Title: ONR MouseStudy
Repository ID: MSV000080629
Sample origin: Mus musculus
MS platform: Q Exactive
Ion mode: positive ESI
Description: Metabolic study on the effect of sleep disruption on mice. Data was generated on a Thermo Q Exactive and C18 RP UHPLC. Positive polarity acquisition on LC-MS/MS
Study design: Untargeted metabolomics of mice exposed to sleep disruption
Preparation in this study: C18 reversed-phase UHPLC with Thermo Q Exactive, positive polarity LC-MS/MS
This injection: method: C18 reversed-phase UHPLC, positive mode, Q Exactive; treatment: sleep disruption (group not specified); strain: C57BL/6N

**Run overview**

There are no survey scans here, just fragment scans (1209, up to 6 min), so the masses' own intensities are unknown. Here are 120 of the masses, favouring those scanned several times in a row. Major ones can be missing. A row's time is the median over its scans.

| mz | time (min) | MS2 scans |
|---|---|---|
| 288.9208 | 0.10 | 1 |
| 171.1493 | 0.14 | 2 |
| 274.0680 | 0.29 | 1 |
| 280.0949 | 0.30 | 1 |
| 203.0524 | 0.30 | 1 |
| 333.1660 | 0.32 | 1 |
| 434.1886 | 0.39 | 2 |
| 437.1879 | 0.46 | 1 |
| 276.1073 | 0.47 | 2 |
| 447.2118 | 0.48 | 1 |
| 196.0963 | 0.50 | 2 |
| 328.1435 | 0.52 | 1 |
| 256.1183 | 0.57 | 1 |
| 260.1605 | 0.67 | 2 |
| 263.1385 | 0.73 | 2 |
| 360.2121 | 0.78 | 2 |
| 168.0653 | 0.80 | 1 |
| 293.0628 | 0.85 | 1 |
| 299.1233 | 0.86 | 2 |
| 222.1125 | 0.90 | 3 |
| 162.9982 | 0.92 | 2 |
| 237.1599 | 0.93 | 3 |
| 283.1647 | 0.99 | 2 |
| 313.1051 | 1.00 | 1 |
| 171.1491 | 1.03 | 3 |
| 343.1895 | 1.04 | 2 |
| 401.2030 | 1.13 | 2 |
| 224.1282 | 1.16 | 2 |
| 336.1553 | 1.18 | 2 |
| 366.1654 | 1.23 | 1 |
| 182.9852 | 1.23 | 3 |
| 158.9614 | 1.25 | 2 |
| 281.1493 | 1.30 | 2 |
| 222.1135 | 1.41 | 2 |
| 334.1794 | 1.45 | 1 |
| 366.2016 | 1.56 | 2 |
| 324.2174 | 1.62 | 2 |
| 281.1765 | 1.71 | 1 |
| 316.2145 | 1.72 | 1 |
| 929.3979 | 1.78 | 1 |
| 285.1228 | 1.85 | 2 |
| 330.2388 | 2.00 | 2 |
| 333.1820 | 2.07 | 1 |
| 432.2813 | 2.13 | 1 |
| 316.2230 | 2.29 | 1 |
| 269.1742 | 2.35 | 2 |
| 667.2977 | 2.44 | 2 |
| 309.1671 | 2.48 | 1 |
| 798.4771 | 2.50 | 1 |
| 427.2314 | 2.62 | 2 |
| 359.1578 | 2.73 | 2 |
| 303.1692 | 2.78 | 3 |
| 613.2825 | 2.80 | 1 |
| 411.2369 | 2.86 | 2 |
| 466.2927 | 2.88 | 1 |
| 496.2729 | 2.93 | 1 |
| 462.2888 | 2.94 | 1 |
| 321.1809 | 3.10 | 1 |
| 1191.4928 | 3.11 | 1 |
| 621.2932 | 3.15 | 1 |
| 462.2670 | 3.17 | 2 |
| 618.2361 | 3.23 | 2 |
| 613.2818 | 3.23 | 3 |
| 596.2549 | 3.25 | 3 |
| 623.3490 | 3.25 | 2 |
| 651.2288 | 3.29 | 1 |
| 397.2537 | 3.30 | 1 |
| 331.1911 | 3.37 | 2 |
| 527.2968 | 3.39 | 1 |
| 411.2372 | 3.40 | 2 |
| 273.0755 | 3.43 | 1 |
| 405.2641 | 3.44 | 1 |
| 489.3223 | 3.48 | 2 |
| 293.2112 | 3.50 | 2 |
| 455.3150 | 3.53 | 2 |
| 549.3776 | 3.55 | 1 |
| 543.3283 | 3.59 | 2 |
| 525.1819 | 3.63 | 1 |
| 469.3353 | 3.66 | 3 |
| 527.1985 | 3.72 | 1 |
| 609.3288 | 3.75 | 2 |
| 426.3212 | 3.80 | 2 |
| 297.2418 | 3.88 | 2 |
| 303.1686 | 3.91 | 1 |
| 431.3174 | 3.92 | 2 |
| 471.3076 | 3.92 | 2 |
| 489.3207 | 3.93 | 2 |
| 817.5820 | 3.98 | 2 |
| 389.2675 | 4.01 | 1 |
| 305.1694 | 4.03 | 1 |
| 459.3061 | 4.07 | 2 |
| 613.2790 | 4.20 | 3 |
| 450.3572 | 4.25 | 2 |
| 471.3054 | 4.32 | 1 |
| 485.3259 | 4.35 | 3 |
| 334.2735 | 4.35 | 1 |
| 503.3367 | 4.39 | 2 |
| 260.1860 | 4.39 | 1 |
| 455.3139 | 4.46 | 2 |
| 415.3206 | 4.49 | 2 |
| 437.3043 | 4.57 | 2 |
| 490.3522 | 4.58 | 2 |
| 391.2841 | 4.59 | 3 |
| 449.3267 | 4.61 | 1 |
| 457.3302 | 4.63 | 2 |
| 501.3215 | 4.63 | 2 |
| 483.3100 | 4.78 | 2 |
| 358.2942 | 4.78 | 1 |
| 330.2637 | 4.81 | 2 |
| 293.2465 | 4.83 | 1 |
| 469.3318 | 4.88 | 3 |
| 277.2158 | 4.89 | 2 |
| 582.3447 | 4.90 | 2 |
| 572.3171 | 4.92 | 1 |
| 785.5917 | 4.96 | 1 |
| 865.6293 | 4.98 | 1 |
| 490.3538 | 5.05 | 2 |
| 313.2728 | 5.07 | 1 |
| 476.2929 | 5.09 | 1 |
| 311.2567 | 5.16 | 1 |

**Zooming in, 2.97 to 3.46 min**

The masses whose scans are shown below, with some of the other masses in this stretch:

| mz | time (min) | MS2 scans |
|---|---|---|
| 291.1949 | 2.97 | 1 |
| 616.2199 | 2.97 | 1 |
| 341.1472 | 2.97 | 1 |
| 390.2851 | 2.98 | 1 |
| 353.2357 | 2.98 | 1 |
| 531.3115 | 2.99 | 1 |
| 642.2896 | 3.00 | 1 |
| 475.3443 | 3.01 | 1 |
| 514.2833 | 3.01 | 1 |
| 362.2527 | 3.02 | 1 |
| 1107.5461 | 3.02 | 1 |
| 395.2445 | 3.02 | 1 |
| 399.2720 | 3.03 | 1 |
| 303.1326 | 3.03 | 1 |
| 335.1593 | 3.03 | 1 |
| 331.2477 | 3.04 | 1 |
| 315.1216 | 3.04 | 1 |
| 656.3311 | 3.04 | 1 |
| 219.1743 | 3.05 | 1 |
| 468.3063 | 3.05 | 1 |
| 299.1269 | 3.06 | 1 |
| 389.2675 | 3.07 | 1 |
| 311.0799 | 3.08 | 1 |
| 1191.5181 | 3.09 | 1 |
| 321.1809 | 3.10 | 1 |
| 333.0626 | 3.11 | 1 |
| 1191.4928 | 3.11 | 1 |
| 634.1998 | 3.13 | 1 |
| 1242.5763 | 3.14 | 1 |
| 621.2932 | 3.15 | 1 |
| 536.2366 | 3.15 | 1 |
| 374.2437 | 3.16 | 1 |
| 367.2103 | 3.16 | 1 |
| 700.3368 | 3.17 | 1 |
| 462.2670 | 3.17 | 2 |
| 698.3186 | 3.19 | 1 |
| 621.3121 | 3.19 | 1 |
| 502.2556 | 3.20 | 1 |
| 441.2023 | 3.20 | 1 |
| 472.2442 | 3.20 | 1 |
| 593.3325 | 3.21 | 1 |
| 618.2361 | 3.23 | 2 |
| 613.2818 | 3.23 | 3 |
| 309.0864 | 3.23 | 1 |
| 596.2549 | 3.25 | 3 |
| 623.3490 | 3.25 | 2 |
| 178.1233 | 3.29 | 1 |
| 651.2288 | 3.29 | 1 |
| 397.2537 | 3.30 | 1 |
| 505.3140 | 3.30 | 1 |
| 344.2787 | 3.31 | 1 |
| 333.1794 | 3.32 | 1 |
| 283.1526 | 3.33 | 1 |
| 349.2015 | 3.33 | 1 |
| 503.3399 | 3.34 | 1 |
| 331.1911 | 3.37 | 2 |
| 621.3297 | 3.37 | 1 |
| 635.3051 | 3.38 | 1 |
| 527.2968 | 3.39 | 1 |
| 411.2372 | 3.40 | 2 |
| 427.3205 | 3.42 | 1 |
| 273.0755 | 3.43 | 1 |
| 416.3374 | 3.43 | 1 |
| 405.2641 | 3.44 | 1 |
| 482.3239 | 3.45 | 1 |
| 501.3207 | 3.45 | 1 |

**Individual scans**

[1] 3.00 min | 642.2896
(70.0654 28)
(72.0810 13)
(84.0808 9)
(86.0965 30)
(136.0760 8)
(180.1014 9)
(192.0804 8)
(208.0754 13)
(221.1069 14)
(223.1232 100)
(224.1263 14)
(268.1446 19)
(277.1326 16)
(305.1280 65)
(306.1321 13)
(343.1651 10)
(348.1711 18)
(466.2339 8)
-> Ion C35H40N5O7+, likely [M+H]+ of C35H39N5O7; structure open.
Peak assignments:
466.2339: C26H32N3O5+
348.1711: C21H22N3O2+
343.1651: C19H23N2O4+
305.1280: C19H17N2O2+
277.1326: C18H17N2O+
268.1446: C16H18N3O+
223.1232: C15H15N2+
221.1069: C15H13N2+
208.0754: C14H10NO+
192.0804: C14H10N+
180.1014: C10H14NO2+
136.0760: C8H10NO+
86.0965: C5H12N+
84.0808: C5H10N+
72.0810: C4H10N+
70.0654: C4H8N+

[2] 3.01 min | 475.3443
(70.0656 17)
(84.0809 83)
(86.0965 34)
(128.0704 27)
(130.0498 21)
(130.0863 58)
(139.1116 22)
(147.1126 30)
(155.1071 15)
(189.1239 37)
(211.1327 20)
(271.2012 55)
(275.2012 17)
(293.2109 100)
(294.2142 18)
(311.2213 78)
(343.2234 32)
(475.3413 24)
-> Small ions: 155.1071 C9H15O2+, 147.1126 C6H15N2O2+, 130.0498 C5H8NO3+, 86.0965 C5H12N+, 84.0809 C5H10N+, 70.0656 C4H8N+.

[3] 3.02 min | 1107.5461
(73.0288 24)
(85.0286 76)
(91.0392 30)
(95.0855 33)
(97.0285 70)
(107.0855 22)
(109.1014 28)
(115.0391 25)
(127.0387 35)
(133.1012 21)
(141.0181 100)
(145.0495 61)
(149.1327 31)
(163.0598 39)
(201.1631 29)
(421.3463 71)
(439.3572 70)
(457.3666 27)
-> Small ions: 149.1327 C11H17+, 115.0391 C5H7O3+, 109.1014 C8H13+, 107.0855 C8H11+, 95.0855 C7H11+, 91.0392 C3H7O3+, 85.0286 C4H5O2+, 73.0288 C3H5O2+.

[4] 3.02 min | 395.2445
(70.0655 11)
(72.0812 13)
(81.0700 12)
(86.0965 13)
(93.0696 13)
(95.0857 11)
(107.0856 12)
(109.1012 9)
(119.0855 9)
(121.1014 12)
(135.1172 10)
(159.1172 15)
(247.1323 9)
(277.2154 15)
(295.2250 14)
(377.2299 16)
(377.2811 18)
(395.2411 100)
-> Small ions: 159.1172 C12H15+, 135.1172 C10H15+, 119.0855 C9H11+, 109.1012 C8H13+, 107.0856 C8H11+, 95.0857 C7H11+, 93.0696 C7H9+, 86.0965 C5H12N+, 81.0700 C6H9+, 72.0812 C4H10N+, 70.0655 C4H8N+.

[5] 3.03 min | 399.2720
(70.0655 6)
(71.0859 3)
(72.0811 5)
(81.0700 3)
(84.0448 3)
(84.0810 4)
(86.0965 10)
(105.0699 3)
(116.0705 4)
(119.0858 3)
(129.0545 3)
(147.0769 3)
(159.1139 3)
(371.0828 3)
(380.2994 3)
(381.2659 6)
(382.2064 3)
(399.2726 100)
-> Small ions: 119.0858 C9H11+, 116.0705 C5H10NO2+, 105.0699 C8H9+, 86.0965 C5H12N+, 84.0810 C5H10N+, 84.0448 C4H6NO+, 81.0700 C6H9+, 72.0811 C4H10N+, 71.0859 C5H11+, 70.0655 C4H8N+.

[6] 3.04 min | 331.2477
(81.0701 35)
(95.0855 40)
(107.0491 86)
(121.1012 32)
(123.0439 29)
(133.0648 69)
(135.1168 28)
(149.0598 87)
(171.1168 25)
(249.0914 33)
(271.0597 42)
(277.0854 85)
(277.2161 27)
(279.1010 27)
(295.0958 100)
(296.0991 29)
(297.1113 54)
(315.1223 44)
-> Best ion formula, uncertain: C18H35O5+.
Peak assignments:
277.2161: C18H29O2+ (3 H2O lost)
171.1168: C13H15+
149.0598: C9H9O2+
135.1168: C10H15+
133.0648: C9H9O+
123.0439: C7H7O2+
107.0491: C7H7O+
95.0855: C7H11+
81.0701: C6H9+

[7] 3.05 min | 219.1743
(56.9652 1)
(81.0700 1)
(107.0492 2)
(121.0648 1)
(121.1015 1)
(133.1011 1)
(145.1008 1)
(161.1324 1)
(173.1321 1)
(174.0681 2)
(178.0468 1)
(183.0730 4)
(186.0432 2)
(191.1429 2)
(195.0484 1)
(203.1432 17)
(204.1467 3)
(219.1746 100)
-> Best ion formula, uncertain: C15H23O+.
Peak assignments:
219.1746: C15H23O+ precursor
203.1432: C14H19O+ (CH4 lost)
191.1429: C13H19O+ (C2H4 lost)
173.1321: C13H17+ (C2H6O lost)
161.1324: C12H17+ (C3H6O lost)
145.1008: C11H13+ (C4H10O lost)
121.0648: C8H9O+ (C7H14 lost)
107.0492: C7H7O+
81.0700: C6H9+
Structure candidates for C15H22O [M+H]+, most likely first:
3,5-Di-tert-butylbenzaldehyde, CC(C)(C)c1cc(C=O)cc(C(C)(C)C)c1 (0.38)
not listed (0.62)

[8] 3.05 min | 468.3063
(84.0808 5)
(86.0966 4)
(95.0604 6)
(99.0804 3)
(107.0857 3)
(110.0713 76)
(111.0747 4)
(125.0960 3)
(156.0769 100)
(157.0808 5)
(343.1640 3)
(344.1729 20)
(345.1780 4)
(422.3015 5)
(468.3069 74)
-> Ion C24H42N3O6+, likely [M+H]+ of C24H41N3O6; structure open. This scan alone may not settle the call.
Peak assignments:
468.3069: C24H42N3O6+ precursor
422.3015: C23H40N3O4+ (CH2O2 lost)
156.0769: C6H10N3O2+
110.0713: C5H8N3+
95.0604: C5H7N2+
86.0966: C5H12N+
84.0808: C5H10N+
Structure candidates for C24H41N3O6 [M+H]+, most likely first:
CCCCCCCCC1OOC(CCCCCCCC(=O)NC(Cc2cnc[nH]2)C(=O)O)O1 (in silico) (0.10)
not listed (0.90)

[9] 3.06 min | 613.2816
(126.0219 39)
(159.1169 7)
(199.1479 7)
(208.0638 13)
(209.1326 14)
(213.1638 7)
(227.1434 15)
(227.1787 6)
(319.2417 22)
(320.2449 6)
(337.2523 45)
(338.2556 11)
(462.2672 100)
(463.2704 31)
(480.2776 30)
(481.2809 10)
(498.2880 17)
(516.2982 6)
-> [M+NH4]+ of C26H45NO10S2; a weak lead is 3-Sulfocholyltaurine, CC(CCC(=O)NCCS(=O)(=O)O)C1CCC2C3C(O)CC4CC(OS(=O)(=O)O)CCC4(C)C3CC(O)C12C or something close to it. Likely class: Steroids and steroid derivatives.
Peak assignments:
516.2982: C26H46NO7S+ (H3NO3S lost)
480.2776: C22H42NO10+
462.2672: C22H40NO9+
227.1787: C17H23+
227.1434: C16H19O+
213.1638: C16H21+
208.0638: C7H14NO4S+
199.1479: C15H19+
159.1169: C12H15+
126.0219: C2H8NO3S+
Structure candidates for C26H45NO10S2 [M+NH4]+, most likely first:
3-Sulfocholyltaurine, CC(CCC(=O)NCCS(=O)(=O)O)C1CCC2C3C(O)CC4CC(OS(=O)(=O)O)CCC4(C)C3CC(O)C12C (0.28)
CC(CCC(=O)NCCS(=O)(=O)O)C1CCC2C3C(OS(=O)(=O)O)CC4CC(O)CCC4(C)C3CC(O)C12C (0.14)
CC(CCC(=O)NCCS(=O)(=O)O)C1CCC2C3C(O)CC4CC(O)CCC4(C)C3CC(OS(=O)(=O)O)C12C (in silico) (0.03)
not listed (0.55)

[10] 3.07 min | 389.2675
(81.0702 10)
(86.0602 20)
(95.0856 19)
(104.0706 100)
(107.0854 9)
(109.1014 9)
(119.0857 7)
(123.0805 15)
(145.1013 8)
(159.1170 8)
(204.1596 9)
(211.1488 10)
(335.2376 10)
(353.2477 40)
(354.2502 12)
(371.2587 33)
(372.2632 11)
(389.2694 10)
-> Composition C24H37O4+; not identified further. Much of the strong signal is not assigned to this ion.

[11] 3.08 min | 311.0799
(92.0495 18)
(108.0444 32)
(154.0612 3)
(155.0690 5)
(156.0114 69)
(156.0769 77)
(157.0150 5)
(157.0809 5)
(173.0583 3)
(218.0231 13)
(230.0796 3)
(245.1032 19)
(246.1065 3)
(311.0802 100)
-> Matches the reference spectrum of Sulfadimethoxine. Formula C12H14N4O4S, ion [M+H]+, structure COc1cc(NS(=O)(=O)c2ccc(N)cc2)nc(OC)n1. The isomer Sulfadoxine (COc1ncnc(NS(=O)(=O)c2ccc(N)cc2)c1OC) fits about as well. (Benzene and substituted derivatives).
Peak assignments:
311.0802: C12H15N4O4S+ precursor
245.1032: C12H13N4O2+ (H2O2S lost)
218.0231: C6H8N3O4S+ (C6H7N lost)
156.0769: C6H10N3O2+
156.0114: C6H6NO2S+
154.0612: C6H8N3O2+
108.0444: C6H6NO+
92.0495: C6H6N+

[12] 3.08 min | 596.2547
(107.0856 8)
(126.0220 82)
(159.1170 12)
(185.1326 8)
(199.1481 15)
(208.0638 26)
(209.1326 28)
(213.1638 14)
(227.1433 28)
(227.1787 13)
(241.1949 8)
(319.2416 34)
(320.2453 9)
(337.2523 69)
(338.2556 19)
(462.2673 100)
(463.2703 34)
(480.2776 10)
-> Appears at about the same time as scan 9, and the two masses fit one molecule, C26H45NO10S2, as [M+NH4]+ there and [M+H]+ here. [M+H]+ of C26H45NO10S2; a weak lead is 3-Sulfocholyltaurine, CC(CCC(=O)NCCS(=O)(=O)O)C1CCC2C3C(O)CC4CC(OS(=O)(=O)O)CCC4(C)C3CC(O)C12C or something close to it. Likely class: Steroids and steroid derivatives.
Peak assignments:
480.2776: C22H42NO10+
462.2673: C22H40NO9+
337.2523: C24H33O+
319.2416: C24H31+
241.1949: C18H25+
227.1787: C17H23+
227.1433: C16H19O+
213.1638: C16H21+
209.1326: C16H17+
208.0638: C7H14NO4S+
199.1481: C15H19+
185.1326: C14H17+
159.1170: C12H15+
126.0220: C2H8NO3S+
107.0856: C8H11+
Structure candidates for C26H45NO10S2 [M+H]+, most likely first:
3-Sulfocholyltaurine, CC(CCC(=O)NCCS(=O)(=O)O)C1CCC2C3C(O)CC4CC(OS(=O)(=O)O)CCC4(C)C3CC(O)C12C (0.40)
CC(CCC(=O)NCCS(=O)(=O)O)C1CCC2C3C(OS(=O)(=O)O)CC4CC(O)CCC4(C)C3CC(O)C12C (0.13)
CC(CCC(=O)NCCS(=O)(=O)O)C1CCC2C3C(OS(=O)(=O)O)C(O)C4CC(O)CCC4(C)C3CCC12C (0.06)
not listed (0.41)

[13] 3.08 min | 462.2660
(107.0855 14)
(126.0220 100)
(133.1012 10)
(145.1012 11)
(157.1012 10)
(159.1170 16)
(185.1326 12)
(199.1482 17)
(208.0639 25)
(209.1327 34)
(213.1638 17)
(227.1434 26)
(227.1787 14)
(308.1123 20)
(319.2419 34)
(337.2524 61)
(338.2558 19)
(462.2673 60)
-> Best ion formula, uncertain: C26H40NO4S+.
Peak assignments:
462.2673: C26H40NO4S+ precursor
337.2524: C24H33O+
319.2419: C24H31+
227.1787: C17H23+
227.1434: C16H19O+
213.1638: C16H21+
209.1327: C16H17+
208.0639: C7H14NO4S+
199.1482: C15H19+
185.1326: C14H17+
159.1170: C12H15+
157.1012: C12H13+
145.1012: C11H13+
126.0220: C2H8NO3S+
107.0855: C8H11+

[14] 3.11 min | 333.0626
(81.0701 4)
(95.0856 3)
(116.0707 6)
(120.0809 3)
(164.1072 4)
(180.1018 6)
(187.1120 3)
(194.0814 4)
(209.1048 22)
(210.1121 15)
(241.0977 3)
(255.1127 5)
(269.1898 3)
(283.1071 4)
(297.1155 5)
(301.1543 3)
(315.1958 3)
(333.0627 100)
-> Appears at about the same time as scan 11, and the two masses fit one molecule, C12H14N4O4S, as [M+H]+ there and [M+Na]+ here. Likely Sulfadimethoxine, COc1cc(NS(=O)(=O)c2ccc(N)cc2)nc(OC)n1 (C12H14N4O4S, [M+Na]+). This ion alone may not settle the call.
Peak assignments:
333.0627: C12H14N4NaO4S+ precursor
210.1121: C9H14N4O2+•
209.1048: C9H13N4O2+
194.0814: C10H12NO3+
180.1018: C10H14NO2+
164.1072: C10H14NO+
120.0809: C8H10N+
116.0707: C5H10NO2+
95.0856: C7H11+
81.0701: C6H9+

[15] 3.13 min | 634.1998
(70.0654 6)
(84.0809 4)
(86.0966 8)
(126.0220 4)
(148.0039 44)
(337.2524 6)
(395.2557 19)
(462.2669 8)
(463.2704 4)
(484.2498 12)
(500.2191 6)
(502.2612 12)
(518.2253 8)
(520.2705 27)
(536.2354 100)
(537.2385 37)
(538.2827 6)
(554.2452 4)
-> Small ions: 86.0966 C5H12N+, 70.0654 C4H8N+.

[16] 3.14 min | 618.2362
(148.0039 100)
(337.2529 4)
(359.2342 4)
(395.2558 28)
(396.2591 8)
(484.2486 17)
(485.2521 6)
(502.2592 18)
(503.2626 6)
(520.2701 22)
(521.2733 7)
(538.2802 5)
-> Appears at about the same time as scan 9, and the two masses fit one molecule, C26H45NO10S2, as [M+NH4]+ there and [M+Na]+ here. [M+Na]+ of C26H45NO10S2; a weak lead is 3-Sulfocholyltaurine, CC(CCC(=O)NCCS(=O)(=O)O)C1CCC2C3C(O)CC4CC(OS(=O)(=O)O)CCC4(C)C3CC(O)C12C or something close to it. Likely class: Steroids and steroid derivatives.
Peak assignments:
538.2802: C26H45NNaO7S+ (SO3 lost)
520.2701: C26H43NNaO6S+ (H2O4S lost)
Structure candidates for C26H45NO10S2 [M+Na]+, most likely first:
3-Sulfocholyltaurine, CC(CCC(=O)NCCS(=O)(=O)O)C1CCC2C3C(O)CC4CC(OS(=O)(=O)O)CCC4(C)C3CC(O)C12C (0.14)
CC(CCC(=O)NCCS(=O)(=O)O)C1CCC2C3C(OS(=O)(=O)O)CC4CC(O)CCC4(C)C3CC(O)C12C (0.09)
CC(CCC(=O)NCCS(=O)(=O)O)C1CCC2C3C(OS(=O)(=O)O)C(O)C4CC(O)CCC4(C)C3CCC12C (0.07)
not listed (0.70)

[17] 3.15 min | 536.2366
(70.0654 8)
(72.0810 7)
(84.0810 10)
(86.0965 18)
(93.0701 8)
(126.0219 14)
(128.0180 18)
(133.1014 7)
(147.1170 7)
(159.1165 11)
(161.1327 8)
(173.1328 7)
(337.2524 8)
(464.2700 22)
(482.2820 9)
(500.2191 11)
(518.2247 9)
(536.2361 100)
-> Losses from the precursor: H2O to 518.2247. Small ions: 173.1328 C13H17+, 161.1327 C12H17+, 159.1165 C12H15+, 147.1170 C11H15+, 93.0701 C7H9+, 86.0965 C5H12N+, 84.0810 C5H10N+, 72.0810 C4H10N+, 70.0654 C4H8N+.

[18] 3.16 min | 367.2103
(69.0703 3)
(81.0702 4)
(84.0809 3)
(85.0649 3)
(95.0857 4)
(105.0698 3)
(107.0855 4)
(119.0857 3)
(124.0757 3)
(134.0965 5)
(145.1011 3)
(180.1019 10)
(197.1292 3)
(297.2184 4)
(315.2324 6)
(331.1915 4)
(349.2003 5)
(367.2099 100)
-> Losses from the precursor: H2O to 349.2003. Small ions: 145.1011 C11H13+, 134.0965 C9H12N+, 119.0857 C9H11+, 107.0855 C8H11+, 105.0698 C8H9+, 95.0857 C7H11+, 84.0809 C5H10N+, 81.0702 C6H9+, 69.0703 C5H9+.

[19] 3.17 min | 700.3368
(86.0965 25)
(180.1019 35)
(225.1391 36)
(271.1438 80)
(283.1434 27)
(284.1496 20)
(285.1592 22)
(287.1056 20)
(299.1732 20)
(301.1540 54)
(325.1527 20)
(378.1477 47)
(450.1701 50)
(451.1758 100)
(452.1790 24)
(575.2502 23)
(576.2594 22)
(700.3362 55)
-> Small ions: 86.0965 C5H12N+.

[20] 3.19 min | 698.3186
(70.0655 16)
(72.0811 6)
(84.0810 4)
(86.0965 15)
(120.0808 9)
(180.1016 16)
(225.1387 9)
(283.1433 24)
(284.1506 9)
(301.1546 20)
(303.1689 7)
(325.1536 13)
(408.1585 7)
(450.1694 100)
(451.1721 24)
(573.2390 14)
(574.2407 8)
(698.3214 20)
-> Best ion formula, uncertain: C35H48N5O8S+. This scan alone may not settle the call.
Peak assignments:
698.3214: C35H48N5O8S+ precursor
450.1694: C21H28N3O6S+
408.1585: C19H26N3O5S+
180.1016: C10H14NO2+
120.0808: C8H10N+
86.0965: C5H12N+
72.0811: C4H10N+
70.0655: C4H8N+

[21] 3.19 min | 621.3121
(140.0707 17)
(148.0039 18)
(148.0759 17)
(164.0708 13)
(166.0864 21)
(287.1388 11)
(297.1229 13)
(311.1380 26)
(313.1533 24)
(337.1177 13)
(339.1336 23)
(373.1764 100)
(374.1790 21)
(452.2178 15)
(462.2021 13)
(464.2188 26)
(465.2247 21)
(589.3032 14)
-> No annotation.

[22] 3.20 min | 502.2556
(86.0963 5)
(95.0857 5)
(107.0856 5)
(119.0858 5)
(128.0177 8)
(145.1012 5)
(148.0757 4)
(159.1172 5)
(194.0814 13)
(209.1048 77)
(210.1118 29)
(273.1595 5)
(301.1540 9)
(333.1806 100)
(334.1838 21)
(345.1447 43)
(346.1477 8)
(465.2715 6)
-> Small ions: 159.1172 C12H15+, 145.1012 C11H13+, 119.0858 C9H11+, 107.0856 C8H11+, 95.0857 C7H11+, 86.0963 C5H12N+.

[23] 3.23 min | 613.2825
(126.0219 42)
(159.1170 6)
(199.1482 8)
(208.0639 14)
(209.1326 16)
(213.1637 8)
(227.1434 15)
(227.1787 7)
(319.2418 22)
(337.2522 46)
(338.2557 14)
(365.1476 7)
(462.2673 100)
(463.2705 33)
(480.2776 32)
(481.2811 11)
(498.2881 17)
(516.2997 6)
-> [M+NH4]+ of C26H45NO10S2; a weak lead is 3-Sulfocholyltaurine, CC(CCC(=O)NCCS(=O)(=O)O)C1CCC2C3C(O)CC4CC(OS(=O)(=O)O)CCC4(C)C3CC(O)C12C or something close to it.
Peak assignments:
516.2997: C26H46NO7S+ (H3NO3S lost)
480.2776: C22H42NO10+
462.2673: C22H40NO9+
365.1476: C16H29O5S2+
227.1787: C17H23+
227.1434: C16H19O+
213.1637: C16H21+
208.0639: C7H14NO4S+
199.1482: C15H19+
159.1170: C12H15+
126.0219: C2H8NO3S+
Structure candidates for C26H45NO10S2 [M+NH4]+, most likely first:
3-Sulfocholyltaurine, CC(CCC(=O)NCCS(=O)(=O)O)C1CCC2C3C(O)CC4CC(OS(=O)(=O)O)CCC4(C)C3CC(O)C12C (0.28)
CC(CCC(=O)NCCS(=O)(=O)O)C1CCC2C3C(OS(=O)(=O)O)CC4CC(O)CCC4(C)C3CC(O)C12C (0.14)
CC(CCC(=O)NCCS(=O)(=O)O)C1CCC2C3C(O)CC4CC(O)CCC4(C)C3CC(OS(=O)(=O)O)C12C (in silico) (0.03)
not listed (0.55)

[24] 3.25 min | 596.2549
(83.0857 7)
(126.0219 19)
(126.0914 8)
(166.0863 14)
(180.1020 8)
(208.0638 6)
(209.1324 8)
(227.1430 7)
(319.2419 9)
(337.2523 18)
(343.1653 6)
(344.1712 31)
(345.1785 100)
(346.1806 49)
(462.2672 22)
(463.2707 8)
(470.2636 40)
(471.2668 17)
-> Comes out with scan 9, and the two masses fit one molecule, C26H45NO10S2, as [M+NH4]+ there and [M+H]+ here. [M+H]+ of C26H45NO10S2; a weak lead is 3-Sulfocholyltaurine, CC(CCC(=O)NCCS(=O)(=O)O)C1CCC2C3C(O)CC4CC(OS(=O)(=O)O)CCC4(C)C3CC(O)C12C or something close to it. Likely class: Steroids and steroid derivatives.
Peak assignments:
462.2672: C22H40NO9+
337.2523: C24H33O+
319.2419: C24H31+
227.1430: C16H19O+
209.1324: C16H17+
208.0638: C7H14NO4S+
180.1020: C10H14NO2+
166.0863: C9H12NO2+
126.0914: C7H12NO+
126.0219: C2H8NO3S+
83.0857: C6H11+
Structure candidates for C26H45NO10S2 [M+H]+, most likely first:
3-Sulfocholyltaurine, CC(CCC(=O)NCCS(=O)(=O)O)C1CCC2C3C(O)CC4CC(OS(=O)(=O)O)CCC4(C)C3CC(O)C12C (0.13)
CC(CCC(=O)NCCS(=O)(=O)O)C1CCC2C3C(OS(=O)(=O)O)CC4CC(O)CCC4(C)C3CC(O)C12C (0.06)
CC(CCC(=O)NCCS(=O)(=O)O)C1CCC2C3C(OS(=O)(=O)O)C(O)C4CC(O)CCC4(C)C3CCC12C (0.03)
not listed (0.78)

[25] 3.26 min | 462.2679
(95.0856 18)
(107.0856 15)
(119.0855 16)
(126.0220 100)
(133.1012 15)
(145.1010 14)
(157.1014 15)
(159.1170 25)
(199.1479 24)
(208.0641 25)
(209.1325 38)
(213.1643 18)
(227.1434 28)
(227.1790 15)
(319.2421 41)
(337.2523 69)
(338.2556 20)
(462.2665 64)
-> Best ion formula, uncertain: C26H40NO4S+.
Peak assignments:
462.2665: C26H40NO4S+ precursor
337.2523: C24H33O+
319.2421: C24H31+
227.1790: C17H23+
227.1434: C16H19O+
213.1643: C16H21+
209.1325: C16H17+
208.0641: C7H14NO4S+
199.1479: C15H19+
159.1170: C12H15+
157.1014: C12H13+
145.1010: C11H13+
126.0220: C2H8NO3S+
119.0855: C9H11+
107.0856: C8H11+
95.0856: C7H11+

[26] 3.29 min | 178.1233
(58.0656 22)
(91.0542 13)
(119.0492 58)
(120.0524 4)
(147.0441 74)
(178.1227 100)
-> Ion C11H16NO+, likely [M]+ of C11H16NO; structure open.
Peak assignments:
178.1227: C11H16NO+ precursor
119.0492: C8H7O+ (C3H9N lost)
91.0542: C7H7+ (C4H9NO lost)
58.0656: C3H8N+
Structure candidates for C11H16NO [M]+, most likely first:
(2-formylphenyl)methyl-trimethylazanium, C[N+](C)(C)Cc1ccccc1C=O (0.31)
trimethyl(phenacyl)azanium, C[N+](C)(C)CC(=O)c1ccccc1 (0.18)
(3-formylphenyl)methyl-trimethylazanium, C[N+](C)(C)Cc1cccc(C=O)c1 (0.11)
not listed (0.40)

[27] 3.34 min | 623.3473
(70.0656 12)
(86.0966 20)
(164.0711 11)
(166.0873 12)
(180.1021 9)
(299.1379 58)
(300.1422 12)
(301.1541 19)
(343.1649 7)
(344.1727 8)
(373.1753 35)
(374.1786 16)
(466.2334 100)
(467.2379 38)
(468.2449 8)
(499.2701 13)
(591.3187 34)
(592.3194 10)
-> Ion C34H47N4O7+, likely [M+H]+ of C34H46N4O7; structure open. Likely class: Tetrapyrroles and derivatives.
Peak assignments:
591.3187: C33H43N4O6+ (CH4O lost)
499.2701: C29H39O7+
466.2334: C26H32N3O5+
373.1753: C20H25N2O5+
343.1649: C19H23N2O4+
301.1541: C17H21N2O3+
299.1379: C17H19N2O3+
180.1021: C10H14NO2+
166.0873: C9H12NO2+
164.0711: C9H10NO2+
86.0966: C5H12N+
70.0656: C4H8N+

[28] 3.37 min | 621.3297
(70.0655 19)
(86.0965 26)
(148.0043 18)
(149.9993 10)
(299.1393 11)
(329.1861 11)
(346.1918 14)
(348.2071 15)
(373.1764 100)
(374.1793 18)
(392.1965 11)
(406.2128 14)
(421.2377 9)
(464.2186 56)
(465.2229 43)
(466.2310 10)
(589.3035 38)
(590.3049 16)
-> Ion C34H45N4O7+, likely [M+H]+ of C34H44N4O7; structure open. Likely class: Tetrapyrroles and derivatives.
Peak assignments:
589.3035: C33H41N4O6+ (CH4O lost)
466.2310: C26H32N3O5+
465.2229: C26H31N3O5+•
464.2186: C26H30N3O5+
421.2377: C27H33O4+
406.2128: C24H28N3O3+
392.1965: C23H26N3O3+
373.1764: C20H25N2O5+
348.2071: C22H26N3O+
346.1918: C22H24N3O+
329.1861: C19H25N2O3+
299.1393: C17H19N2O3+
86.0965: C5H12N+
70.0655: C4H8N+
Structure candidates for C34H44N4O7 [M+H]+, most likely first:
CCC1=C(C)C(Cc2[nH]c(C=C3N=C(C=C4NC(=O)C(C)C4C(C)OC)C(C)=C3CCC(=O)O)c(CCC(=O)O)c2C)NC1=O (in silico) (0.11)
not listed (0.89)

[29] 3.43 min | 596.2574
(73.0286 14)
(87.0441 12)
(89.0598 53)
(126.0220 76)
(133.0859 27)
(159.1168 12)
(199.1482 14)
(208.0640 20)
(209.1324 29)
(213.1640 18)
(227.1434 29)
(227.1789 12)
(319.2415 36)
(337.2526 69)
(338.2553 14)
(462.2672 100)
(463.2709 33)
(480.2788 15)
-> This mass peaks at the same time as that of scan 9, and together they fit one molecule, C26H45NO10S2, as [M+NH4]+ there and [M+H]+ here. [M+H]+ of C26H45NO10S2; a weak lead is 3-Sulfocholyltaurine, CC(CCC(=O)NCCS(=O)(=O)O)C1CCC2C3C(O)CC4CC(OS(=O)(=O)O)CCC4(C)C3CC(O)C12C or something close to it. Likely class: Steroids and steroid derivatives.
Peak assignments:
462.2672: C22H40NO9+
337.2526: C24H33O+
319.2415: C24H31+
227.1789: C17H23+
227.1434: C16H19O+
213.1640: C16H21+
209.1324: C16H17+
208.0640: C7H14NO4S+
199.1482: C15H19+
159.1168: C12H15+
126.0220: C2H8NO3S+
89.0598: C4H9O2+
87.0441: C4H7O2+
73.0286: C3H5O2+
Structure candidates for C26H45NO10S2 [M+H]+, most likely first:
3-Sulfocholyltaurine, CC(CCC(=O)NCCS(=O)(=O)O)C1CCC2C3C(O)CC4CC(OS(=O)(=O)O)CCC4(C)C3CC(O)C12C (0.16)
not listed (0.84)

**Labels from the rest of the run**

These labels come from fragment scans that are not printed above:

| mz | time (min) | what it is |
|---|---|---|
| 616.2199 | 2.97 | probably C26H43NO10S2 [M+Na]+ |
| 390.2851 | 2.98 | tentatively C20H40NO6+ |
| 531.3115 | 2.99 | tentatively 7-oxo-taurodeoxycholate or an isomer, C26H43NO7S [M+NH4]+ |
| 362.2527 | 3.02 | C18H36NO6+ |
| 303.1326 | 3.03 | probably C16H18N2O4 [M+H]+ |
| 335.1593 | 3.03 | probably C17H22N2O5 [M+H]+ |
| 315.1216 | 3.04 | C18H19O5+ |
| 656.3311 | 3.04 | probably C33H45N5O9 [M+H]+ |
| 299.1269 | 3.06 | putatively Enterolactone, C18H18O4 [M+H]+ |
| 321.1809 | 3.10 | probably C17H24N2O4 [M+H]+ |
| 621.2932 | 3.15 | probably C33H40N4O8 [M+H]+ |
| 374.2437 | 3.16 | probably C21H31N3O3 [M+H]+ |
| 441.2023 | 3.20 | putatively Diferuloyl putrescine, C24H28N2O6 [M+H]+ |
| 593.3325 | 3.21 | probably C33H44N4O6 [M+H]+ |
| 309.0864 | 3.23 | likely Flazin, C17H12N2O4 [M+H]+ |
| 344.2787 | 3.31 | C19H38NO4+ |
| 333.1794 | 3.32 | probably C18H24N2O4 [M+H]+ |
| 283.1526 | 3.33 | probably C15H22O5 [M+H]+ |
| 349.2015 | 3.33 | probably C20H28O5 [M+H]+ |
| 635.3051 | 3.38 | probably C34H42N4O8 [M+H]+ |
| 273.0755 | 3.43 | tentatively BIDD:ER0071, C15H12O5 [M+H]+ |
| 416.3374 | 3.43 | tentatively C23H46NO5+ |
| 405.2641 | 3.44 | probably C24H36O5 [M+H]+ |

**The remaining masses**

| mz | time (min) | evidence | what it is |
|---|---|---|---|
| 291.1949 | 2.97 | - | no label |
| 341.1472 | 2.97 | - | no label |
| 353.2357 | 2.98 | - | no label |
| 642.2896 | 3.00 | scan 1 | probably C35H39N5O7 [M+H]+ |
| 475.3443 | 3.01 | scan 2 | no label |
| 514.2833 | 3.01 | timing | probably [M+H]+ of the molecule that gives 531.3115 (tentatively 7-oxo-taurodeoxycholate or an isomer) |
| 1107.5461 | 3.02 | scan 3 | no label |
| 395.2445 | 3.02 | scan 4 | no label |
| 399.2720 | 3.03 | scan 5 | no label |
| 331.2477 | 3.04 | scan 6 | tentatively C18H35O5+ |
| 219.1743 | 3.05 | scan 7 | tentatively C15H23O+ |
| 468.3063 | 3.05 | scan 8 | probably C24H41N3O6 [M+H]+ |
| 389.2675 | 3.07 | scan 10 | probably C24H37O4+ (the spectrum may be mixed) |
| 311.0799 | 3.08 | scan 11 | putatively Sulfadimethoxine or an isomer, C12H14N4O4S [M+H]+, often an added standard |
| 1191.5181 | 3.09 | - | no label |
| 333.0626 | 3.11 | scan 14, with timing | probably [M+Na]+ of the molecule that gives 311.0799 (putatively Sulfadimethoxine or an isomer), often an added standard |
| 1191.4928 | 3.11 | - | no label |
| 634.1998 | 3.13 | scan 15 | no label |
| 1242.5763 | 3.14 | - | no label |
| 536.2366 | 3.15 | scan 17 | no label |
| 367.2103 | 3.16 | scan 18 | no label |
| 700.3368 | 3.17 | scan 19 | no label |
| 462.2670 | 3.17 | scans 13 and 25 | tentatively C26H40NO4S+ |
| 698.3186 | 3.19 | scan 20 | tentatively C35H48N5O8S+ |
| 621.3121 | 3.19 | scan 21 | no label |
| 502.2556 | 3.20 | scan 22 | no label |
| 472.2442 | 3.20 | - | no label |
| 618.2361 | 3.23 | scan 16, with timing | probably [M+Na]+ of the molecule that gives 596.2549 (tentatively 3-Sulfocholyltaurine or an isomer) |
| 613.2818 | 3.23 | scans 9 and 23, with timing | probably [M+NH4]+ of the molecule that gives 596.2549 (tentatively 3-Sulfocholyltaurine or an isomer) |
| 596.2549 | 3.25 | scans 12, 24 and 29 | tentatively 3-Sulfocholyltaurine or an isomer, C26H45NO10S2 [M+H]+ |
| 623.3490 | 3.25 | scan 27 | probably C34H46N4O7 [M+H]+ |
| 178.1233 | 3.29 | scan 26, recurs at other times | probably C11H16NO [M]+ (perhaps background, or a peak's tail) |
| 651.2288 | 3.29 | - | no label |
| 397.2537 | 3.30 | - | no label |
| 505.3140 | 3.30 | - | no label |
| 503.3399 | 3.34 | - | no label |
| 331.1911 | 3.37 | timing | probably [M+H-H2O]+ of the molecule that gives 349.2015 (C20H28O5) |
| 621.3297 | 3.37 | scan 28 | probably C34H44N4O7 [M+H]+ |
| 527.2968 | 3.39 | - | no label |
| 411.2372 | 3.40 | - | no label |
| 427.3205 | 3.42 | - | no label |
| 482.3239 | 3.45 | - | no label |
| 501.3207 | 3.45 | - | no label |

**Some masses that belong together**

- At 2.99 min, 2 masses probably come from one molecule, tentatively 7-oxo-taurodeoxycholate or an isomer (C26H43NO7S): 531.3115 [M+NH4]+ and 514.2833 [M+H]+.
- At 3.08 min, 2 masses probably come from one molecule, putatively Sulfadimethoxine or an isomer (C12H14N4O4S), often an added standard: 311.0799 [M+H]+ and 333.0626 [M+Na]+.
- At 3.25 min, 3 masses probably come from one molecule, tentatively 3-Sulfocholyltaurine or an isomer (C26H45NO10S2): 596.2549 [M+H]+, 618.2361 [M+Na]+ and 613.2818 [M+NH4]+.
- At 3.33 min, 2 masses probably come from one molecule, C20H28O5: 349.2015 [M+H]+ and 331.1911 [M+H-H2O]+.